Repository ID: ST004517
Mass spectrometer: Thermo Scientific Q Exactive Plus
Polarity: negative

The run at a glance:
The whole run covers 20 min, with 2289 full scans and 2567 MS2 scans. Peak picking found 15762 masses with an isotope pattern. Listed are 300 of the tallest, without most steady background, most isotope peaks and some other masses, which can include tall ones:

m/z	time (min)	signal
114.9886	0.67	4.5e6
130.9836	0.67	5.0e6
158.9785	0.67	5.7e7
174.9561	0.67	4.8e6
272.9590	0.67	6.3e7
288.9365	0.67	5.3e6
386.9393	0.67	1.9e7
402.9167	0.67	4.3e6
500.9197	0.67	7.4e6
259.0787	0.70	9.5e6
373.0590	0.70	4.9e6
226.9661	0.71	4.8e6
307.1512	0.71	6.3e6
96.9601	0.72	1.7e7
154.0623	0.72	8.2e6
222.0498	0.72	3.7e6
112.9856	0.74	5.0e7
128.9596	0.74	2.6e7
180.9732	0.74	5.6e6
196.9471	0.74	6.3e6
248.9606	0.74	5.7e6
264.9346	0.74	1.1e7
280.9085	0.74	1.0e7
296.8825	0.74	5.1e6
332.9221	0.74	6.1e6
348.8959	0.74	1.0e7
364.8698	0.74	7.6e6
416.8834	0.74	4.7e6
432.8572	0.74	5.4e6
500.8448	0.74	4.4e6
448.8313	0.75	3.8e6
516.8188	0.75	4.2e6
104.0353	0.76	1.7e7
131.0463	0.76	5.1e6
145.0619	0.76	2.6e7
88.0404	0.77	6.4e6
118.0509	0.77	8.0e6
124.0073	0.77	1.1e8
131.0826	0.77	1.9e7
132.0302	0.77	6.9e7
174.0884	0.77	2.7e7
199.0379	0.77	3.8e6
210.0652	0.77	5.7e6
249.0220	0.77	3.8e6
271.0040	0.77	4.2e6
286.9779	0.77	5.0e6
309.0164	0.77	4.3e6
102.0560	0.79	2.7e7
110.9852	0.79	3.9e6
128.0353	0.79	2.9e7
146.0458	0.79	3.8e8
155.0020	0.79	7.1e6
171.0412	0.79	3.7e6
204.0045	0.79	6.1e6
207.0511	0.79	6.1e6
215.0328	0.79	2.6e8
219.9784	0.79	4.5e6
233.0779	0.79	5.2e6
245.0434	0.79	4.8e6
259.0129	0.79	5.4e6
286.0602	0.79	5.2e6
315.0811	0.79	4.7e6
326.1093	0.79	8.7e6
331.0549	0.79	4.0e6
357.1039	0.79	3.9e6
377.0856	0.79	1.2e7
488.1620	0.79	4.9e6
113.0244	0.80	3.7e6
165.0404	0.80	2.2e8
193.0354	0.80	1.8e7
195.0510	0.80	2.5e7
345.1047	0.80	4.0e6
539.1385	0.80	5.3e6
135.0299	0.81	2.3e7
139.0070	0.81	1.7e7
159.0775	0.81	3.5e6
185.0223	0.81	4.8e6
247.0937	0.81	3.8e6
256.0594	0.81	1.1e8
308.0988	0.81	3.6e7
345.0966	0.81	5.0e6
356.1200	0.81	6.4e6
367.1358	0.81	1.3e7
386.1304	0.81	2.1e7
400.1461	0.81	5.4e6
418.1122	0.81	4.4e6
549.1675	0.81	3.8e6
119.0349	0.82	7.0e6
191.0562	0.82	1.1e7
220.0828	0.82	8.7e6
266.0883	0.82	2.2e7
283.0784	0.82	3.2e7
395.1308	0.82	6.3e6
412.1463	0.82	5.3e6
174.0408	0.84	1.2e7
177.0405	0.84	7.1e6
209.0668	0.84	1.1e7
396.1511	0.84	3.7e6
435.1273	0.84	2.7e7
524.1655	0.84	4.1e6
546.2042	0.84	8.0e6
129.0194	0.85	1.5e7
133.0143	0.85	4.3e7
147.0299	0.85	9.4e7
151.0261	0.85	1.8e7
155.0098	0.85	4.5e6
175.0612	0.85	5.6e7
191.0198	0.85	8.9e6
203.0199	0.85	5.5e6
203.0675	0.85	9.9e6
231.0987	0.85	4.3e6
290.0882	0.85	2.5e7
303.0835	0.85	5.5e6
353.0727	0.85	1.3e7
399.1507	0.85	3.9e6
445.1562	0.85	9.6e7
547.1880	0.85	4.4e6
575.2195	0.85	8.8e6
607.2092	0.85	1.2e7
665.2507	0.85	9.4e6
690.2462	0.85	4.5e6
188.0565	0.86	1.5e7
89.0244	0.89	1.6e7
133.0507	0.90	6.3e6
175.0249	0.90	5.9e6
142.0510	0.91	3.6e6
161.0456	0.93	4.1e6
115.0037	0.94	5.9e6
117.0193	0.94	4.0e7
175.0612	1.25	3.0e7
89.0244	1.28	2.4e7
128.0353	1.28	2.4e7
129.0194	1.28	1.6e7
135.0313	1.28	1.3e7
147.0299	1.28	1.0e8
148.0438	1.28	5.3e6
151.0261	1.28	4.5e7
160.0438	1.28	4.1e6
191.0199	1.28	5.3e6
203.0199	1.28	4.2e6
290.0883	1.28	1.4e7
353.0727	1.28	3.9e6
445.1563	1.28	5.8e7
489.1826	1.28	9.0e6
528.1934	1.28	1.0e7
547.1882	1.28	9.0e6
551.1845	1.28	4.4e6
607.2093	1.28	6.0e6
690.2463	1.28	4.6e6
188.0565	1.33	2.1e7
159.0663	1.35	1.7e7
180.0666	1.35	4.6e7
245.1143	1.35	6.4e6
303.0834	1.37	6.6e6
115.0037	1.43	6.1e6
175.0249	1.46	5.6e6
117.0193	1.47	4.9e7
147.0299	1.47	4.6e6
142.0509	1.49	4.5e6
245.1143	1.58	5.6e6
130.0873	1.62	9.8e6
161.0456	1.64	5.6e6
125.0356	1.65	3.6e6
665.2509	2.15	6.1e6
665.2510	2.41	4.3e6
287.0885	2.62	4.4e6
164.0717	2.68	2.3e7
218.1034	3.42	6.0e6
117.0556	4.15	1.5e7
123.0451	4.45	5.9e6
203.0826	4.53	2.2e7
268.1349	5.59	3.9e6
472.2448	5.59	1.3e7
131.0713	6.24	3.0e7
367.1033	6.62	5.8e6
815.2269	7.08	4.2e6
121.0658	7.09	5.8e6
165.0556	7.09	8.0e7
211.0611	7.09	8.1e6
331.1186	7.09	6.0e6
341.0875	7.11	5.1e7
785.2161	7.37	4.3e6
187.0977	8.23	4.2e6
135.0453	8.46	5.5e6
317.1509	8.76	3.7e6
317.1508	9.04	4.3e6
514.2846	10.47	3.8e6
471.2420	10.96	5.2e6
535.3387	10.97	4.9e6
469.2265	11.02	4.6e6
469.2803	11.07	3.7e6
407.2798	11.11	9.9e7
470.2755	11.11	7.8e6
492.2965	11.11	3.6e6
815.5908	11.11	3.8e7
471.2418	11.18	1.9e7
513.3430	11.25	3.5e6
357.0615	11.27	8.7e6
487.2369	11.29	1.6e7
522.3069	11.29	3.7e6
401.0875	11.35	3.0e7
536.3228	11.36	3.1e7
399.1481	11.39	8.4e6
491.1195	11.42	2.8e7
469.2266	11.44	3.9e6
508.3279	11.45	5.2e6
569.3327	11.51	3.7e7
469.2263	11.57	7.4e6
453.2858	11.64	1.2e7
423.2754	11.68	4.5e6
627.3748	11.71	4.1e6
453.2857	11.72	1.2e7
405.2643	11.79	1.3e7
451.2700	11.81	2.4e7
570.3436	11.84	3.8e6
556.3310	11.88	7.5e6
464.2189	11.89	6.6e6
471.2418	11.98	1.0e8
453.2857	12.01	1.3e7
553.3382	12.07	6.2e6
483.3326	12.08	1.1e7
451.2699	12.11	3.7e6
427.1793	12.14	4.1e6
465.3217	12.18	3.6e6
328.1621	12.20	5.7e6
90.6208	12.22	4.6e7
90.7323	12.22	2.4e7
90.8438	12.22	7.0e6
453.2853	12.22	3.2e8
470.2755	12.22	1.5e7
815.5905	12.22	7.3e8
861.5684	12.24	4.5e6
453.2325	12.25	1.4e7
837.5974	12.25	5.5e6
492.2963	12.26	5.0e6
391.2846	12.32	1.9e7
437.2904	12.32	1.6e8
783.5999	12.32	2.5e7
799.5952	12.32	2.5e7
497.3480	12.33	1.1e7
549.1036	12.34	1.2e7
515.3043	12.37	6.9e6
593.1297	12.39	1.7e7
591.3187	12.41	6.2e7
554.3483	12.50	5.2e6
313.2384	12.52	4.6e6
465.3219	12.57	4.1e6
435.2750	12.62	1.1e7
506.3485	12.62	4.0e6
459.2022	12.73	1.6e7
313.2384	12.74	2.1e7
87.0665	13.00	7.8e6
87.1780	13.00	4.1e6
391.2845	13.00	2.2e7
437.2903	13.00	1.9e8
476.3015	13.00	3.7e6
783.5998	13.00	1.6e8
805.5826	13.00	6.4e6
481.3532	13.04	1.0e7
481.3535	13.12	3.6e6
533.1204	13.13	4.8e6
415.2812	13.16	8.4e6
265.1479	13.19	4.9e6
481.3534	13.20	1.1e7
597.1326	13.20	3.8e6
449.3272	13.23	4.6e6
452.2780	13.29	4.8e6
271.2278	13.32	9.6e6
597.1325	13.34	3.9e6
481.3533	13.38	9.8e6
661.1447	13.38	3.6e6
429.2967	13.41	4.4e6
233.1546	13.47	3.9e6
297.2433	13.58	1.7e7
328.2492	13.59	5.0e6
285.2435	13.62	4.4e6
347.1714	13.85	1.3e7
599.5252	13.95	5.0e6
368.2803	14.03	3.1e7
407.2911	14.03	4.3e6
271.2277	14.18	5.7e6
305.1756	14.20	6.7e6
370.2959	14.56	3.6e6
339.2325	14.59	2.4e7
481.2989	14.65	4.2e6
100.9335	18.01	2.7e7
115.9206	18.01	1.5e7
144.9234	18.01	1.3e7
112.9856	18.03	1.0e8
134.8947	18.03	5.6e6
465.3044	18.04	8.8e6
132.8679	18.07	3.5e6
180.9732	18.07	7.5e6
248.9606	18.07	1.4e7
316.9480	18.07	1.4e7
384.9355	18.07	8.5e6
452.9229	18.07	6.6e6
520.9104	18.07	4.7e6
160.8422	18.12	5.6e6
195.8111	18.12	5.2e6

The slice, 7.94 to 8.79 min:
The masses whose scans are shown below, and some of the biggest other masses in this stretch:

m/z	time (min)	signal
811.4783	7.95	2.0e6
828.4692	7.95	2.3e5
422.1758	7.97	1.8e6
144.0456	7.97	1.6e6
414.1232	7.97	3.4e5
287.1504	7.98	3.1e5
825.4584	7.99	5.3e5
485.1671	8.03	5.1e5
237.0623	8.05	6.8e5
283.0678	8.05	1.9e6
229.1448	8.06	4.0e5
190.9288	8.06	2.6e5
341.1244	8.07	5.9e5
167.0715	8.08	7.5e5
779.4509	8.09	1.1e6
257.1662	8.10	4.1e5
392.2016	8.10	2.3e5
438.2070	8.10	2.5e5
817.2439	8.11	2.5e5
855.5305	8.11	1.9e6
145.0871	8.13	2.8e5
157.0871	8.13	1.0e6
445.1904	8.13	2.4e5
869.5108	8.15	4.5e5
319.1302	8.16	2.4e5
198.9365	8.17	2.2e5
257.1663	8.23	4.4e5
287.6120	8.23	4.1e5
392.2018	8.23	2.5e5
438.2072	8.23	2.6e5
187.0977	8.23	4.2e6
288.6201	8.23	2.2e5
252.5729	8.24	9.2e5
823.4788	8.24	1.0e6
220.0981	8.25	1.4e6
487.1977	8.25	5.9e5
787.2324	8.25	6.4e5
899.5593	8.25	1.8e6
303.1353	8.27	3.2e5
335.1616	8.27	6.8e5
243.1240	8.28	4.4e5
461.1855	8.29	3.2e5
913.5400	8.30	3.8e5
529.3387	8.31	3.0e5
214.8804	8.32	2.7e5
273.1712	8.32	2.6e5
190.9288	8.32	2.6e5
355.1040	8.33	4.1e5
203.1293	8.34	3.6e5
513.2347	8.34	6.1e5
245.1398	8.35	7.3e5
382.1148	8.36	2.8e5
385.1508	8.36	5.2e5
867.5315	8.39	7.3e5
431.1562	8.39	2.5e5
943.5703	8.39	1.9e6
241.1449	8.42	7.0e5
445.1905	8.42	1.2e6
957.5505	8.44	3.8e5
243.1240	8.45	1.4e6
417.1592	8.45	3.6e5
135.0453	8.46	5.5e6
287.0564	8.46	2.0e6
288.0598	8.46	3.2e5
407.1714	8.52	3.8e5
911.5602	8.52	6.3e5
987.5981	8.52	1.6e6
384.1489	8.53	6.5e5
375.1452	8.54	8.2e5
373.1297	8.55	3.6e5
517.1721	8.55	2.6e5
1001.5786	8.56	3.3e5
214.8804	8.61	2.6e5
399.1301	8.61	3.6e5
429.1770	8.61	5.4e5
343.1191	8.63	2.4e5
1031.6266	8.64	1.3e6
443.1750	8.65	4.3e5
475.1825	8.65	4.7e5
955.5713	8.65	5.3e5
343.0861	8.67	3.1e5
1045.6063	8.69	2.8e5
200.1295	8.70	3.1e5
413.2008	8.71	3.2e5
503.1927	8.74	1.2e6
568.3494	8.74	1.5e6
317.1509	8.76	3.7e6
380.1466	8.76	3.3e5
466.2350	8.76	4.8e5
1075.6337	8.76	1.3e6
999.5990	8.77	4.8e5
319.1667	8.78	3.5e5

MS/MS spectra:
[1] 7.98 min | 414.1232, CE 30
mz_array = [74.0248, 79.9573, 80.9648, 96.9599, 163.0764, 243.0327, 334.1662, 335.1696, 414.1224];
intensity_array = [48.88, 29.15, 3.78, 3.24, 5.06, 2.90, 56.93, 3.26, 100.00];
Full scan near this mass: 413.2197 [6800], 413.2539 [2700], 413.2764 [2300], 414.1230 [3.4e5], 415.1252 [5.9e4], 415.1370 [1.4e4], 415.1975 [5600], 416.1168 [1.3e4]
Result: Assigned product ions: 334.1662 C18H24NO5-, 163.0764 C10H11O2-, 80.9648 HO3S-, 74.0248 C2H4NO2-. Ion formula probably C18H24NO8S-.

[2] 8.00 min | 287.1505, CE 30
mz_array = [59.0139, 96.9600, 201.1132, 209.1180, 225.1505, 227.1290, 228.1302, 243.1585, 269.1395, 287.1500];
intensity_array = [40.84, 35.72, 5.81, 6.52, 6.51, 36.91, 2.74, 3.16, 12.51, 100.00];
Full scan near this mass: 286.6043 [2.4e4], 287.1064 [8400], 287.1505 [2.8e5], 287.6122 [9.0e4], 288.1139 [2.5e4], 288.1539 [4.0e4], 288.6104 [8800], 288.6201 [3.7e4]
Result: Assigned product ions: 227.1290 C12H19O4-, 59.0139 C2H3O2-. Ion formula C14H23O6-; adduct and structure open.

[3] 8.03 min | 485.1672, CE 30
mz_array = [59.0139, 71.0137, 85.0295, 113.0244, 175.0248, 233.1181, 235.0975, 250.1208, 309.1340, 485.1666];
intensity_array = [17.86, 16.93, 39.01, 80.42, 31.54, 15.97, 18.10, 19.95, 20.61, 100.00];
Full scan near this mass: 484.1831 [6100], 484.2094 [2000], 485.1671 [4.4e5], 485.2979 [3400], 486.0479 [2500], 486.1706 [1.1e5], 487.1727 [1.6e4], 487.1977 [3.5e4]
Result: Peaks explained: 309.1340 C16H21O6-, 175.0248 C6H7O6-, 113.0244 C5H5O3-, 85.0295 C4H5O2-. Ion formula C22H29O12-; adduct and structure open.

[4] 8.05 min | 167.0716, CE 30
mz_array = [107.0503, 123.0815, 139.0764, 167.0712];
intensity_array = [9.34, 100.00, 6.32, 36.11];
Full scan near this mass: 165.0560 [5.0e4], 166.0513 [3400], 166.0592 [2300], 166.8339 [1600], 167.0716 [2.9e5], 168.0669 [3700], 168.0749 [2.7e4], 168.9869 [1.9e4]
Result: Fragments: 139.0764 C8H11O2-, 123.0815 C8H11O-, 107.0503 C7H7O-. Ion C9H11O3-, likely [M-H]- of C9H12O3; structure open.

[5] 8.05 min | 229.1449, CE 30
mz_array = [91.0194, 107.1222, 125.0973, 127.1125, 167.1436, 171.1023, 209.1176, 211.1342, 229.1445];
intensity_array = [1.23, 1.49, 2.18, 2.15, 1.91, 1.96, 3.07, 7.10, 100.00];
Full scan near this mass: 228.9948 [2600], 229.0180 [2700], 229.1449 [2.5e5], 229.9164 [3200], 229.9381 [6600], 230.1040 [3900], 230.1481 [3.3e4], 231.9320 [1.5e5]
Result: Fragment formulas: 211.1342 C12H19O3-, 127.1125 C8H15O-, 125.0973 C8H13O-. Ion C12H21O4-, likely [M-H]- of C12H22O4; structure open.

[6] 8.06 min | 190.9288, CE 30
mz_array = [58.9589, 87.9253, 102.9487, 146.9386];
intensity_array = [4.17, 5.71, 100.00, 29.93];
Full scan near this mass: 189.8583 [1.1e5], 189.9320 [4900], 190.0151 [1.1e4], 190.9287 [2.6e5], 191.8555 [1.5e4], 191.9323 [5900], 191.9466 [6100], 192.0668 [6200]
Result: Reads as inorganic or metal-containing ion.

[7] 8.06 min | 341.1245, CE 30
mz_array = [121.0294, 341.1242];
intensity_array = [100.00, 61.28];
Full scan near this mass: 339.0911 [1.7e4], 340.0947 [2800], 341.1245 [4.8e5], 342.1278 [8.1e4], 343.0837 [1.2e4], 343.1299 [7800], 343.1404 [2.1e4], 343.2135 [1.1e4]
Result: Ion C16H21O8-, likely [M-H]- of C16H22O8; structure open.
Candidates for C16H22O8 [M-H]-, with the chance of each: O=C(O)c1ccc(C(=O)OCCOCCOCCOCCO)cc1 (in silico) 15% | bis[2-(2-hydroxyethoxy)ethyl] benzene-1,4-dicarboxylate, O=C(OCCOCCO)c1ccc(C(=O)OCCOCCO)cc1 5% | O=C(O)c1cccc(C(=O)OCCOCCOCCOCCO)c1 (in silico) 3% | something else 77%

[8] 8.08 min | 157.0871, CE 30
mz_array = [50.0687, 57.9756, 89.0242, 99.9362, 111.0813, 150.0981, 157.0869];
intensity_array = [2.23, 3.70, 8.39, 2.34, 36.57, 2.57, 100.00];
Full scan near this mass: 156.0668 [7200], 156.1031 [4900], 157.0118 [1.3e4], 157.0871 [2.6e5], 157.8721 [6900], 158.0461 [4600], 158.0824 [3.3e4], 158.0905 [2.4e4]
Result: Fragment formulas: 111.0813 C7H11O-, 89.0242 C3H5O3-. Ion formula C8H13O3-; adduct and structure open.

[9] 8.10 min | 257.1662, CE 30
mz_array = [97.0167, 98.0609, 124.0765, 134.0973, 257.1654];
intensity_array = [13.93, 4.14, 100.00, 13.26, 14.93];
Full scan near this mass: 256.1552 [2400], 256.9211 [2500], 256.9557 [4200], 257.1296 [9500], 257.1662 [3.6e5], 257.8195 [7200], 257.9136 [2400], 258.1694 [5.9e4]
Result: Fragments: 134.0973 C9H12N-, 124.0765 C7H10NO-. Ion formula probably C16H21N2O-.

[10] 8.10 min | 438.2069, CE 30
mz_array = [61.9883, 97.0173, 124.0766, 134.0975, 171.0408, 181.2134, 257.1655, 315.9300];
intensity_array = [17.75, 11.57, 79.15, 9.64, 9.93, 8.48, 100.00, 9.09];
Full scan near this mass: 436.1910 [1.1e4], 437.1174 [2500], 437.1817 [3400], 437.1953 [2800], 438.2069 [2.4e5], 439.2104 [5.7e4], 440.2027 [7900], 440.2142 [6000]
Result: Formula candidates: C21H32N3O5S-, score 0.82. If C21H32N3O5S-: peaks explained: 257.1655 C16H21N2O-, 124.0766 C7H10NO-. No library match.

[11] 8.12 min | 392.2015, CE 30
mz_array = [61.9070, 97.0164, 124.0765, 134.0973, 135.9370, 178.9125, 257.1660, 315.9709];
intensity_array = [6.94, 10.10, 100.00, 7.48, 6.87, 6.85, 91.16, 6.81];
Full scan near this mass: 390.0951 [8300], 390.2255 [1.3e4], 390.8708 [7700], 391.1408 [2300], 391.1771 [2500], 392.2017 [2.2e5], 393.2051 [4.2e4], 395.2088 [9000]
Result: Fragments: 257.1660 C16H21N2O-, 124.0765 C7H10NO-. Ion C20H30N3O3S-; neutral C20H31N3O3S, RDBE 7; structure open.

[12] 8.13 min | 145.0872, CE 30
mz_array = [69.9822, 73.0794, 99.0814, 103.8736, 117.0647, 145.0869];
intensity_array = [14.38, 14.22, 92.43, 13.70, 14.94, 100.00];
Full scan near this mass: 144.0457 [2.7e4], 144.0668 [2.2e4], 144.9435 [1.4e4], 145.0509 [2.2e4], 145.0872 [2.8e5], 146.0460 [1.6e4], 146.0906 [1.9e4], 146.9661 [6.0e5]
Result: Ion formula C7H13O3-; adduct and structure open.

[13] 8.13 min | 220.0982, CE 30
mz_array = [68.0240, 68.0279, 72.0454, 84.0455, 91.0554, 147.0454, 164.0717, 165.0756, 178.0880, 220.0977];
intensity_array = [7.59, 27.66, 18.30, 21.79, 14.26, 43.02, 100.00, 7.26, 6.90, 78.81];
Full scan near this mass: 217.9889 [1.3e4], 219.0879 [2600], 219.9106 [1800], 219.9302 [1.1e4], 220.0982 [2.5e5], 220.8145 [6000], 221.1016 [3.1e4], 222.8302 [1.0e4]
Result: Assigned ions: 178.0880 C10H12NO2-, 164.0717 C9H10NO2-, 147.0454 C9H7O2-, 91.0554 C7H7-, 84.0455 C4H6NO-, 72.0454 C3H6NO-. 3-phenyl-2-(propanoylamino)propanoic acid, CCC(=O)NC(Cc1ccccc1)C(=O)O; C12H15NO3, [M-H]-. No standard was run.
Candidates for C12H15NO3 [M-H]-, with the chance of each: 3-phenyl-2-(propanoylamino)propanoic acid, CCC(=O)NC(Cc1ccccc1)C(=O)O 91% | something else 9%

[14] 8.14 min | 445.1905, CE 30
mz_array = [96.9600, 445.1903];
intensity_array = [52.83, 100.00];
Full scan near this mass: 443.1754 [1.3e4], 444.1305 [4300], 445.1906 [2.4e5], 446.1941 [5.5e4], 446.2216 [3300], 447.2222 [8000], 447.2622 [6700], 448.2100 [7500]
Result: Formula candidates: C21H33O8S-, score 0.53. Top candidate: [M-H]- of C21H34O8S. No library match.

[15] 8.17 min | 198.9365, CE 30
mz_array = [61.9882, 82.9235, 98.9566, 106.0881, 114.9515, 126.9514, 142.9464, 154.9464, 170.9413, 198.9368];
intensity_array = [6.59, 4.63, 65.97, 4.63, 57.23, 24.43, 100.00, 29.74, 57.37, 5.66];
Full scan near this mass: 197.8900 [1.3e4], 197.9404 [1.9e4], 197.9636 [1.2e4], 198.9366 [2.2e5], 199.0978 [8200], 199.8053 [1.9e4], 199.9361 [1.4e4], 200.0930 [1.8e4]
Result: Reads as inorganic or metal-containing ion.

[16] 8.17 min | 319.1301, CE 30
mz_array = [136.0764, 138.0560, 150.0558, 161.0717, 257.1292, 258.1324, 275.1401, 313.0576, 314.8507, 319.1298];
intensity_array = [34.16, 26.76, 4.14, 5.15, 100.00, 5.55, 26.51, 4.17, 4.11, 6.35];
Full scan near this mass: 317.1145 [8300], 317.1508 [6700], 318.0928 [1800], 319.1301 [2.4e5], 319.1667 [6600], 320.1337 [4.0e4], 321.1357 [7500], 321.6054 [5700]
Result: Fragments: 275.1401 C15H19N2O3-, 257.1292 C15H17N2O2-, 161.0717 C9H9N2O-, 150.0558 C8H8NO2-, 138.0560 C7H8NO2-, 136.0764 C8H10NO-. Ion C16H19N2O5-, likely [M-H]- of C16H20N2O5; structure open.

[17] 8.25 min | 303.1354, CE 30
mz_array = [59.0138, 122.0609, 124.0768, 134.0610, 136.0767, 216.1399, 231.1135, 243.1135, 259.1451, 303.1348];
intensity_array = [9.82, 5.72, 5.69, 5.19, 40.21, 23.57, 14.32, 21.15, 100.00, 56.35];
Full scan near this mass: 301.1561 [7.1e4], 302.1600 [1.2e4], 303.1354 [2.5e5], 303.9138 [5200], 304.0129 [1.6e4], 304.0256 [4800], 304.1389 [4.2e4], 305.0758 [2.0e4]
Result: Peaks explained: 259.1451 C15H19N2O2-, 243.1135 C14H15N2O2-, 216.1399 C14H18NO-, 136.0767 C8H10NO-. Ion formula C16H19N2O4-; adduct and structure open.

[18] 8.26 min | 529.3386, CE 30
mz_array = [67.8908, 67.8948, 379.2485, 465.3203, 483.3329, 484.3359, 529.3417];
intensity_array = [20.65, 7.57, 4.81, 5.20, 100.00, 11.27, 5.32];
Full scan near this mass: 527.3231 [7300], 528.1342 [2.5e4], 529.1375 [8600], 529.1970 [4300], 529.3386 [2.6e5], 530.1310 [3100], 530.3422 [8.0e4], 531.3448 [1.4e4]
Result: Assigned product ions: 483.3329 C27H47O7-, 465.3203 C27H45O6-, 379.2485 C22H35O5-. Ion formula C28H49O9-; adduct and structure open.

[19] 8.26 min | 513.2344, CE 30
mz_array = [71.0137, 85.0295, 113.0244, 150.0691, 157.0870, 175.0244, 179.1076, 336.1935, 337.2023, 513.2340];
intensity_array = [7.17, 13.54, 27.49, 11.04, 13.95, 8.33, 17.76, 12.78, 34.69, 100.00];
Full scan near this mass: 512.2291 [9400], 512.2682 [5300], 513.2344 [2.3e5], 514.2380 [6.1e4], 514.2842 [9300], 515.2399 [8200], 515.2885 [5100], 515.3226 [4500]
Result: Assigned ions: 337.2023 C19H29O5-, 179.1076 C11H15O2-, 113.0244 C5H5O3-. Ion formula C25H37O11-; adduct and structure open.

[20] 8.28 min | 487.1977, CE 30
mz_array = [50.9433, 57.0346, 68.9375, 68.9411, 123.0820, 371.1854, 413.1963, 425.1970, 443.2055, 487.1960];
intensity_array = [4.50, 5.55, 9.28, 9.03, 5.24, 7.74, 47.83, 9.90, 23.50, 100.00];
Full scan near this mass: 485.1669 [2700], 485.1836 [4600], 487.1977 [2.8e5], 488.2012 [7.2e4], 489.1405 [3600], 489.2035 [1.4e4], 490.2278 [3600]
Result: Losses from the precursor: C2H2O3 to 413.1963. Assigned product ions: 425.1970 C25H29O6-, 413.1963 C24H29O6-, 371.1854 C22H27O5-, 123.0820 C8H11O-, 57.0346 C3H5O-. Ion formula probably C26H31O9-.
Candidates for C26H32O9 [M-H]-, with the chance of each: Limonoate A-ring-lactone, CC1(C)OC2CC(=O)OCC23C1CC(=O)C1(C)C3CCC(C)(C(O)c2ccoc2)C12OC2C(=O)O 13% | isolimonoic acid, CC1(C)OCC2(C(O)CC(=O)O)C1CC(=O)C1(C)C2CCC2(C)C(c3ccoc3)OC(=O)C3OC321 10% | CC1(C)OCC2(C=CC(=O)O)C1C(O)C(O)C1(C)C2CCC2(C)C(c3ccoc3)OC(=O)C3OC321 7% | something else 70%

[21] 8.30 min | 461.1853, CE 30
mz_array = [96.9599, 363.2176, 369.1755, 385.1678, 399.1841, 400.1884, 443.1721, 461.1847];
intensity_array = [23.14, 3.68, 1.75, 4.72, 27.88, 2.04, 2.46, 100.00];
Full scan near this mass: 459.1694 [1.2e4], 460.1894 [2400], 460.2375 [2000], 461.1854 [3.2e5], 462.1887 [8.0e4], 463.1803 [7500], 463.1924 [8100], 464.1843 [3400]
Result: Assigned ions: 399.1841 C20H31O6S-, 385.1678 C19H29O6S-, 96.9599 HO4S-. Ion C21H33O9S-, likely [M-H]- of C21H34O9S; structure open. Likely class: Steroids and steroid derivatives.

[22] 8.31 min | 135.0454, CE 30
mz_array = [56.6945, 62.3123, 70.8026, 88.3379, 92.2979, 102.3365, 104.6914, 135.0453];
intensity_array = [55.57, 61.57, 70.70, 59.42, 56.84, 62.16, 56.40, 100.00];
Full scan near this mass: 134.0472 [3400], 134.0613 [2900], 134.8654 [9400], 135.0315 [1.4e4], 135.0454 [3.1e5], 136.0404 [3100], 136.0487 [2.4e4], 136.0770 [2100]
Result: Ion formula C8H7O2-; adduct and structure open. This scan alone may not settle the call. Much of the strong signal is not assigned to this ion.

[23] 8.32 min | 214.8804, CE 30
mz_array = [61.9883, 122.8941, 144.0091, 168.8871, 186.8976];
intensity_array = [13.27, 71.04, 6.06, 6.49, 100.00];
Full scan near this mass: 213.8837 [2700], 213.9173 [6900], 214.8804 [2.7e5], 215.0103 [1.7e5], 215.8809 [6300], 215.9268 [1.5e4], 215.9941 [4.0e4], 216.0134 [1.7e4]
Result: Reads as inorganic or metal-containing ion.

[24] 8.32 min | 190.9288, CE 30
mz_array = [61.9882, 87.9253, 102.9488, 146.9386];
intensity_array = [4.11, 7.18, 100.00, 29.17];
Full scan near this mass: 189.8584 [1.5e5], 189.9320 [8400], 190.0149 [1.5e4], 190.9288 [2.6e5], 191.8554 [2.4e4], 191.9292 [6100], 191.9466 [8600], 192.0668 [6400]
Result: Reads as inorganic or metal-containing ion.

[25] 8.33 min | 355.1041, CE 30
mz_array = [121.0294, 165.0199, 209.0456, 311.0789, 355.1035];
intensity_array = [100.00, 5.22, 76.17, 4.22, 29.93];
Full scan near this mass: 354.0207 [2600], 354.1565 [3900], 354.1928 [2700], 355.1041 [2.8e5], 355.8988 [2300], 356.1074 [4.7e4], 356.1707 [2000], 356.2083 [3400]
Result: Fragments: 209.0456 C10H9O5-, 165.0199 C8H5O4-, 121.0294 C7H5O2-. Ion C16H19O9-, likely [M-H]- of C16H20O9; structure open. Likely class: Benzene and substituted derivatives.
Candidates for C16H20O9 [M-H]-, with the chance of each: O=C(O)COCCOCCOC(=O)c1ccc(C(=O)OCCO)cc1 (in silico) 14% | something else 86%

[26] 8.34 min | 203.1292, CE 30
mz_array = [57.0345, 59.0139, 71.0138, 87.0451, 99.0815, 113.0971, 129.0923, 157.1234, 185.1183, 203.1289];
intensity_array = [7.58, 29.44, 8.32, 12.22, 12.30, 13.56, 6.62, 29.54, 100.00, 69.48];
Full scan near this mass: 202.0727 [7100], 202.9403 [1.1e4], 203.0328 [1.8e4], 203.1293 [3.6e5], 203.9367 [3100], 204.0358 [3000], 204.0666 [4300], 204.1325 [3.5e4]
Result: Assigned ions: 185.1183 C10H17O3-, 157.1234 C9H17O2-. Ion formula C10H19O4-; adduct and structure open.

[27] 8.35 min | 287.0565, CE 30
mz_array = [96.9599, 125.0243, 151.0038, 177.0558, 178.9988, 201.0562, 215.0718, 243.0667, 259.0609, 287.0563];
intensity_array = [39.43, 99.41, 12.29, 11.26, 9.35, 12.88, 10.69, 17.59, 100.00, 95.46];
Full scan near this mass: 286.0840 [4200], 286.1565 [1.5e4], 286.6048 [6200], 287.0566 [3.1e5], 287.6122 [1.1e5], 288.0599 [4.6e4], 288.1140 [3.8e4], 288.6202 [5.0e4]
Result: The precursor loses CO (carbon monoxide) to 259.0609. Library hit: Dihydrokaempferol; C15H12O6; [M-H]-; O=C1c2c(O)cc(O)cc2OC(c2ccc(O)cc2)C1O. Alternative with the same formula: Maesopsin (O=C1c2c(O)cc(O)cc2OC1(O)Cc1ccc(O)cc1).

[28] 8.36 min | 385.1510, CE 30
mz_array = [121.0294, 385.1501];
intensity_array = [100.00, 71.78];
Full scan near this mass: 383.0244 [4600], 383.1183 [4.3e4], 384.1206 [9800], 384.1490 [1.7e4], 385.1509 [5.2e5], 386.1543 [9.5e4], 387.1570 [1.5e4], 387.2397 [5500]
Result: Ion C18H25O9-, likely [M-H]- of C18H26O9; structure open. Likely class: Benzene and substituted derivatives.
Candidates for C18H26O9 [M-H]-, with the chance of each: O=C(O)c1ccc(C(=O)OCCOCCOCCOCCOCCO)cc1 (in silico) 11% | O=C(O)c1ccccc1C(=O)OCCOCCOCCOCCOCCO (in silico) 7% | O=C(OCCOCCO)c1ccccc1C(=O)OCCOCCOCCO 3% | something else 79%

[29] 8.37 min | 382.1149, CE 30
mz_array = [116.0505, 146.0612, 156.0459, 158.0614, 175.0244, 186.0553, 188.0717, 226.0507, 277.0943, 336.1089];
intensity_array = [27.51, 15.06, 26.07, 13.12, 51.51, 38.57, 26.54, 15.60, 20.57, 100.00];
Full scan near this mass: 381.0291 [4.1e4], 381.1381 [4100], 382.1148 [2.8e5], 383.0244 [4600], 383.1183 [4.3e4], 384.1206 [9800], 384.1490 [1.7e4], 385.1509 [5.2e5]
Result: Assigned product ions: 336.1089 C16H18NO7-, 186.0553 C11H8NO2-, 175.0244 C6H7O6-. Ion formula probably C17H20NO9-.

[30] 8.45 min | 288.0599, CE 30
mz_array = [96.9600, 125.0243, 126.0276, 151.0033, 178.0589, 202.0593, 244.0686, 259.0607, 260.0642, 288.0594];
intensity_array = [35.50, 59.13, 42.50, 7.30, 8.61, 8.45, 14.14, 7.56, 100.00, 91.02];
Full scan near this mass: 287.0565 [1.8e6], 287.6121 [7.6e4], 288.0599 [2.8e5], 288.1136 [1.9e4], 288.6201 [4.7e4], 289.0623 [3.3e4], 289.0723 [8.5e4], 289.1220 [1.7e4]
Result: Losses from the precursor: CO to 260.0642, CO2 to 244.0686. Ion formula C15H11O6-; adduct and structure open. The selected precursor is its M+1 isotope peak.

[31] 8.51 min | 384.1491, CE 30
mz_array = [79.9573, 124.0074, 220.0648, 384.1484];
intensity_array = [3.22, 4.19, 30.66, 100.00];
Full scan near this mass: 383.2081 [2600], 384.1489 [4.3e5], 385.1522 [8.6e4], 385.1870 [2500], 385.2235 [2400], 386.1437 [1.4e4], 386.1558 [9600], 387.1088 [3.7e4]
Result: Formula candidates: C18H26NO6S-, score 0.51. Top candidate: [M-H]- of C18H27NO6S. If C18H26NO6S-: fragment formulas: 220.0648 C8H14NO4S-, 124.0074 C2H6NO3S-. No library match.

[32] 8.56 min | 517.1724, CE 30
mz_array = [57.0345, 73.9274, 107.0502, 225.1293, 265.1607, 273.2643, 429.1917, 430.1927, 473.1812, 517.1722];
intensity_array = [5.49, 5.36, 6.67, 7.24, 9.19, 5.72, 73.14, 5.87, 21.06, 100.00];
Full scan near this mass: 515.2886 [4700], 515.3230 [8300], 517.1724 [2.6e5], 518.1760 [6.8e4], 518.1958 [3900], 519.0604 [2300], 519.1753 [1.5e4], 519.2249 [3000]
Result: Losses from the precursor: CO2 to 473.1812. No formula scored well. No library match.

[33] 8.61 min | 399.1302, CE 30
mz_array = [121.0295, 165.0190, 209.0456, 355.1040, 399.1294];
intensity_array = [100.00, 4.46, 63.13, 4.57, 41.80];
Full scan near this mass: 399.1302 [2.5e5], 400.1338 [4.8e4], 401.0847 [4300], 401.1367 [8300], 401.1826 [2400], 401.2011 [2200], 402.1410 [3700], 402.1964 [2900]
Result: Assigned ions: 355.1040 C16H19O9-, 209.0456 C10H9O5-, 121.0295 C7H5O2-. Ion C18H23O10-, likely [M-H]- of C18H24O10; structure open. Likely class: Benzene and substituted derivatives.
Candidates for C18H24O10 [M-H]-, with the chance of each: O=C(O)COCCOCCOCCOC(=O)c1ccc(C(=O)OCCO)cc1 (in silico) 17% | something else 83%

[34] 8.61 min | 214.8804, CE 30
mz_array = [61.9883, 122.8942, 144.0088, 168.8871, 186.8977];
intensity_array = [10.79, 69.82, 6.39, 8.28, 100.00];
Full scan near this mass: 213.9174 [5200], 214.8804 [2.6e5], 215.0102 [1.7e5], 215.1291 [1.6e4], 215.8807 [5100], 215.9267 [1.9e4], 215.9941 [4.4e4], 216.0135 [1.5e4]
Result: Reads as inorganic or metal-containing ion.

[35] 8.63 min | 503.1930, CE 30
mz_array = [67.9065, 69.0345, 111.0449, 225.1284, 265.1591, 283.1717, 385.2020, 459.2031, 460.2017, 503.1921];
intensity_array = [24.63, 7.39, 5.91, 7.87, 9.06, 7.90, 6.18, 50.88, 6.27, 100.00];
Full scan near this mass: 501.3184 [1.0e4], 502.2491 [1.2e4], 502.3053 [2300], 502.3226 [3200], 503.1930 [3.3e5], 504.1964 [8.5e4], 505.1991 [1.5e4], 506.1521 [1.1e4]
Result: Losses from the precursor: CO2 to 459.2031. No formula scored well. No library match.

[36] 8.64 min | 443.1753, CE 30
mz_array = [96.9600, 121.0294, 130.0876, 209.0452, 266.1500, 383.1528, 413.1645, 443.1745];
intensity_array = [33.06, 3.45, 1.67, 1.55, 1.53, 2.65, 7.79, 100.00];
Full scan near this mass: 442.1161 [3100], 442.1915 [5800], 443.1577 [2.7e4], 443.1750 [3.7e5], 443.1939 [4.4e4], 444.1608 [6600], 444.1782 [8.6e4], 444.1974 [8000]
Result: Fragments: 413.1645 C20H29O7S-, 121.0294 C7H5O2-, 96.9600 HO4S-. Ion C21H31O8S-, likely [M-H]- of C21H32O8S; structure open.
Candidates for C21H32O8S [M-H]-, with the chance of each: CC12CCC(OS(=O)(=O)O)CC1=CCC1C2C(O)CC2(C)C1CCC2(O)C(=O)CO (in silico) 13% | something else 87%

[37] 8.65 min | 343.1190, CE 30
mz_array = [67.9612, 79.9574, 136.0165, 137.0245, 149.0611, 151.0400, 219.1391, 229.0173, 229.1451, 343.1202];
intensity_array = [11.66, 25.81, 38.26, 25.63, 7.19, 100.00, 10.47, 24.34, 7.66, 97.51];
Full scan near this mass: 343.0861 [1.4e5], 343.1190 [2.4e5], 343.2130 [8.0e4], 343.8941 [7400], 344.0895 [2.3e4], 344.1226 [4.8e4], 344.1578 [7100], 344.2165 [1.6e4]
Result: Assigned ions: 151.0400 C8H7O3-, 137.0245 C7H5O3-. Ion formula C19H19O6-; adduct and structure open.

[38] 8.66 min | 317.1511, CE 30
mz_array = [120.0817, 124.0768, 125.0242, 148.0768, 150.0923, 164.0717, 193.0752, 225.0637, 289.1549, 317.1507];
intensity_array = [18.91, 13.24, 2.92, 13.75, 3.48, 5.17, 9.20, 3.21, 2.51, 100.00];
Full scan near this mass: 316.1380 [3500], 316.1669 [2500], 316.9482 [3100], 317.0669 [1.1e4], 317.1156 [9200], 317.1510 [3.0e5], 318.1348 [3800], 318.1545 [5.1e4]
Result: Peaks explained: 148.0768 C9H10NO-, 124.0768 C7H10NO-, 120.0817 C8H10N-. Ion formula probably C17H21N2O4-.

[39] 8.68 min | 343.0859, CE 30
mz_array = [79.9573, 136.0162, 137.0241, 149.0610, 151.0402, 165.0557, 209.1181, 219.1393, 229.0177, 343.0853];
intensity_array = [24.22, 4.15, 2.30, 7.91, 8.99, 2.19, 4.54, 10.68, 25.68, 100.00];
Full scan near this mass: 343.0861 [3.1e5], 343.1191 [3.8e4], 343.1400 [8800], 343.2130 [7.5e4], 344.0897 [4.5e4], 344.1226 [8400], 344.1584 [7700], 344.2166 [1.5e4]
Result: Fragments: 229.0177 C9H9O5S-, 219.1393 C14H19O2-, 151.0402 C8H7O3-, 149.0610 C9H9O2-. Ion C15H19O7S-, likely [M-H]- of C15H20O7S; structure open.
Candidates for C15H20O7S [M-H]-, with the chance of each: gamma-CEHC sulfate, Cc1c(OS(=O)(=O)O)cc2c(c1C)OC(C)(CCC(=O)O)CC2 21% | something else 79%

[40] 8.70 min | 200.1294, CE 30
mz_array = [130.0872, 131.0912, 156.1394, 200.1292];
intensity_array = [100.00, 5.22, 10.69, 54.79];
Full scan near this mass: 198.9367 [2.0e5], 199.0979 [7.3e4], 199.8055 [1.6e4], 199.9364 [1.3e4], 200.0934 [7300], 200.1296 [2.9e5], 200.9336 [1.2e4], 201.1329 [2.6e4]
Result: Peaks explained: 156.1394 C9H18NO-, 130.0872 C6H12NO2-. Ion C10H18NO3-, likely [M-H]- of C10H19NO3; structure open. Likely class: Carboxylic acids and derivatives.
Candidates for C10H19NO3 [M-H]-, with the chance of each: C4:0 N-Acyl Leucine, CCCC(=O)NC(CC(C)C)C(=O)O 18% | N-butyryl-isoleucine, CCCC(=O)NC(C(=O)O)C(C)CC 3% | something else 79%

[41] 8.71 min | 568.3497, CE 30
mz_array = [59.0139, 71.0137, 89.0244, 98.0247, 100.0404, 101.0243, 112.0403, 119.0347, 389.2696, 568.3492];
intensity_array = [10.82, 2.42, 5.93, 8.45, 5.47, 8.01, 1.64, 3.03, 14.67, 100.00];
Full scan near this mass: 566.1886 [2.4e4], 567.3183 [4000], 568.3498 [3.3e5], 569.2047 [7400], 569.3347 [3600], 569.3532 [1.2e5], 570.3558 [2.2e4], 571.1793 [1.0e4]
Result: Formula candidates: C30H50NO9-, score 0.89. Top candidate: [M-H]- of C30H51NO9. If C30H50NO9-: fragments: 389.2696 C24H37O4-, 98.0247 C4H4NO2-, 59.0139 C2H3O2-. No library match.

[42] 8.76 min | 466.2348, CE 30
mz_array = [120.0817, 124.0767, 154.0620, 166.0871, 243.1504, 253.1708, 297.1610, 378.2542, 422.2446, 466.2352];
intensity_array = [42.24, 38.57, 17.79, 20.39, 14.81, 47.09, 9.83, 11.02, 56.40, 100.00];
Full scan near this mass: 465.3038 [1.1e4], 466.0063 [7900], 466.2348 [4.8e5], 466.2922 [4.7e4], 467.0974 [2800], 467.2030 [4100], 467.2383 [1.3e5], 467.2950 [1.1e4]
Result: Assigned product ions: 422.2446 C25H32N3O3-, 253.1708 C17H21N2-, 166.0871 C9H12NO2-, 154.0620 C6H8N3O2-, 124.0767 C7H10NO-, 120.0817 C8H10N-. Ion C26H32N3O5-, likely [M-H]- of C26H33N3O5; structure open.

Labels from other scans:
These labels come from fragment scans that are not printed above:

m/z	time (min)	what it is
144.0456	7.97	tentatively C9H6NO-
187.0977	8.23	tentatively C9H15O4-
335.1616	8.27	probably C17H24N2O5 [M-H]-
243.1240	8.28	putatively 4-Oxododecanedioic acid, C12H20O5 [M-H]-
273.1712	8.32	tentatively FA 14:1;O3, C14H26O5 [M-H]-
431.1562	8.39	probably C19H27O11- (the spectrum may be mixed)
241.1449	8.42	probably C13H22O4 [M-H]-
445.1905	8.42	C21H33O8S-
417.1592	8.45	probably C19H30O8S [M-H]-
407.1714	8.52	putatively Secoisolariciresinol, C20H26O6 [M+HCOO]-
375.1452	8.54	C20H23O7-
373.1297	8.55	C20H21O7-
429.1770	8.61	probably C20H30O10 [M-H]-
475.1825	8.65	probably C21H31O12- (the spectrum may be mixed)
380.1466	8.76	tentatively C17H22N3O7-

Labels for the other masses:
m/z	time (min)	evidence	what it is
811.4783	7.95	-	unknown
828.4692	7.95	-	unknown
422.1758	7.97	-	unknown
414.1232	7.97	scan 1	tentatively C18H24NO8S-
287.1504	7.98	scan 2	C14H23O6-
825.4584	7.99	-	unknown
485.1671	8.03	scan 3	C22H29O12-
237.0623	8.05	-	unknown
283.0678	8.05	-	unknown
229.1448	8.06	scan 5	probably C12H22O4 [M-H]-
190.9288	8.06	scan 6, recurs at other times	probably an inorganic or metal-containing ion (perhaps background, or a peak's tail)
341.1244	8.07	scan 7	probably C16H22O8 [M-H]-
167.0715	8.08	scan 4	probably C9H12O3 [M-H]-
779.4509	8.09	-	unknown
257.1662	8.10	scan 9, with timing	C16H21N2O-, probably an in-source fragment of the molecule that gives 392.2016 (C20H30N3O3S-)
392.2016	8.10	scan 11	C20H30N3O3S-
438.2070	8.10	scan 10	unknown
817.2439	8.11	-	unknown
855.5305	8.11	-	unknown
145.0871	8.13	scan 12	C7H13O3-
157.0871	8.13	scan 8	C8H13O3-
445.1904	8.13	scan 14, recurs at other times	unknown (perhaps background, or a peak's tail)
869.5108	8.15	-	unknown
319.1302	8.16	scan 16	probably C16H20N2O5 [M-H]-
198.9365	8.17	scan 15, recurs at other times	probably an inorganic or metal-containing ion (perhaps background, or a peak's tail)
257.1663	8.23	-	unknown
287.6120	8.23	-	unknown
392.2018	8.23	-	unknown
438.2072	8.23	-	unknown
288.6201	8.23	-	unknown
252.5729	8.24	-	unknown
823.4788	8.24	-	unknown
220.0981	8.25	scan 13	3-phenyl-2-(propanoylamino)propanoic acid, C12H15NO3 [M-H]-
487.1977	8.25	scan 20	tentatively C26H31O9-
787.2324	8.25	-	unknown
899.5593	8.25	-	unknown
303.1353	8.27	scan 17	C16H19N2O4-
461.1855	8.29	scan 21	probably C21H34O9S [M-H]-
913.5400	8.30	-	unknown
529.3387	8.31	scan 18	C28H49O9-
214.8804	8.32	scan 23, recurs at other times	probably an inorganic or metal-containing ion (perhaps background, or a peak's tail)
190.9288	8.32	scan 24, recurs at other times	probably an inorganic or metal-containing ion (perhaps background, or a peak's tail)
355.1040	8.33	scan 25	probably C16H20O9 [M-H]-
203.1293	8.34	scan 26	C10H19O4-
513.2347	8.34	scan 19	C25H37O11-
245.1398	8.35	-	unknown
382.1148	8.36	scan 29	tentatively C17H20NO9-
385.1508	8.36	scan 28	probably C18H26O9 [M-H]-
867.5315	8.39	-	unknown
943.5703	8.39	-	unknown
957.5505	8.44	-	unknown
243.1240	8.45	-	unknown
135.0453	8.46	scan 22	probably C8H7O2- (the spectrum may be mixed)
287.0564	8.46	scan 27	putatively Dihydrokaempferol or an isomer, C15H12O6 [M-H]-
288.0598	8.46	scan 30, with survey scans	probably an isotope peak of 287.0564
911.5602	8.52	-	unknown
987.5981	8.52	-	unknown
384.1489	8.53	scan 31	unknown
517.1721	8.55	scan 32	unknown
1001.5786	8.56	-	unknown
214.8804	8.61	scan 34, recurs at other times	probably an inorganic or metal-containing ion (perhaps background, or a peak's tail)
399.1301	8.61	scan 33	probably C18H24O10 [M-H]-
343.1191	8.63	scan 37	C19H19O6-
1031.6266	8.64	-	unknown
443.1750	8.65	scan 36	probably C21H32O8S [M-H]-
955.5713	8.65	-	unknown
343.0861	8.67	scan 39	probably C15H20O7S [M-H]-
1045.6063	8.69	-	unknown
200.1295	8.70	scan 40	probably C10H19NO3 [M-H]-
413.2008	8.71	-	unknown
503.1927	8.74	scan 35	unknown
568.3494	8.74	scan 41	unknown
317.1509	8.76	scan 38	tentatively C17H21N2O4-
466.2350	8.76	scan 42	probably C26H33N3O5 [M-H]-
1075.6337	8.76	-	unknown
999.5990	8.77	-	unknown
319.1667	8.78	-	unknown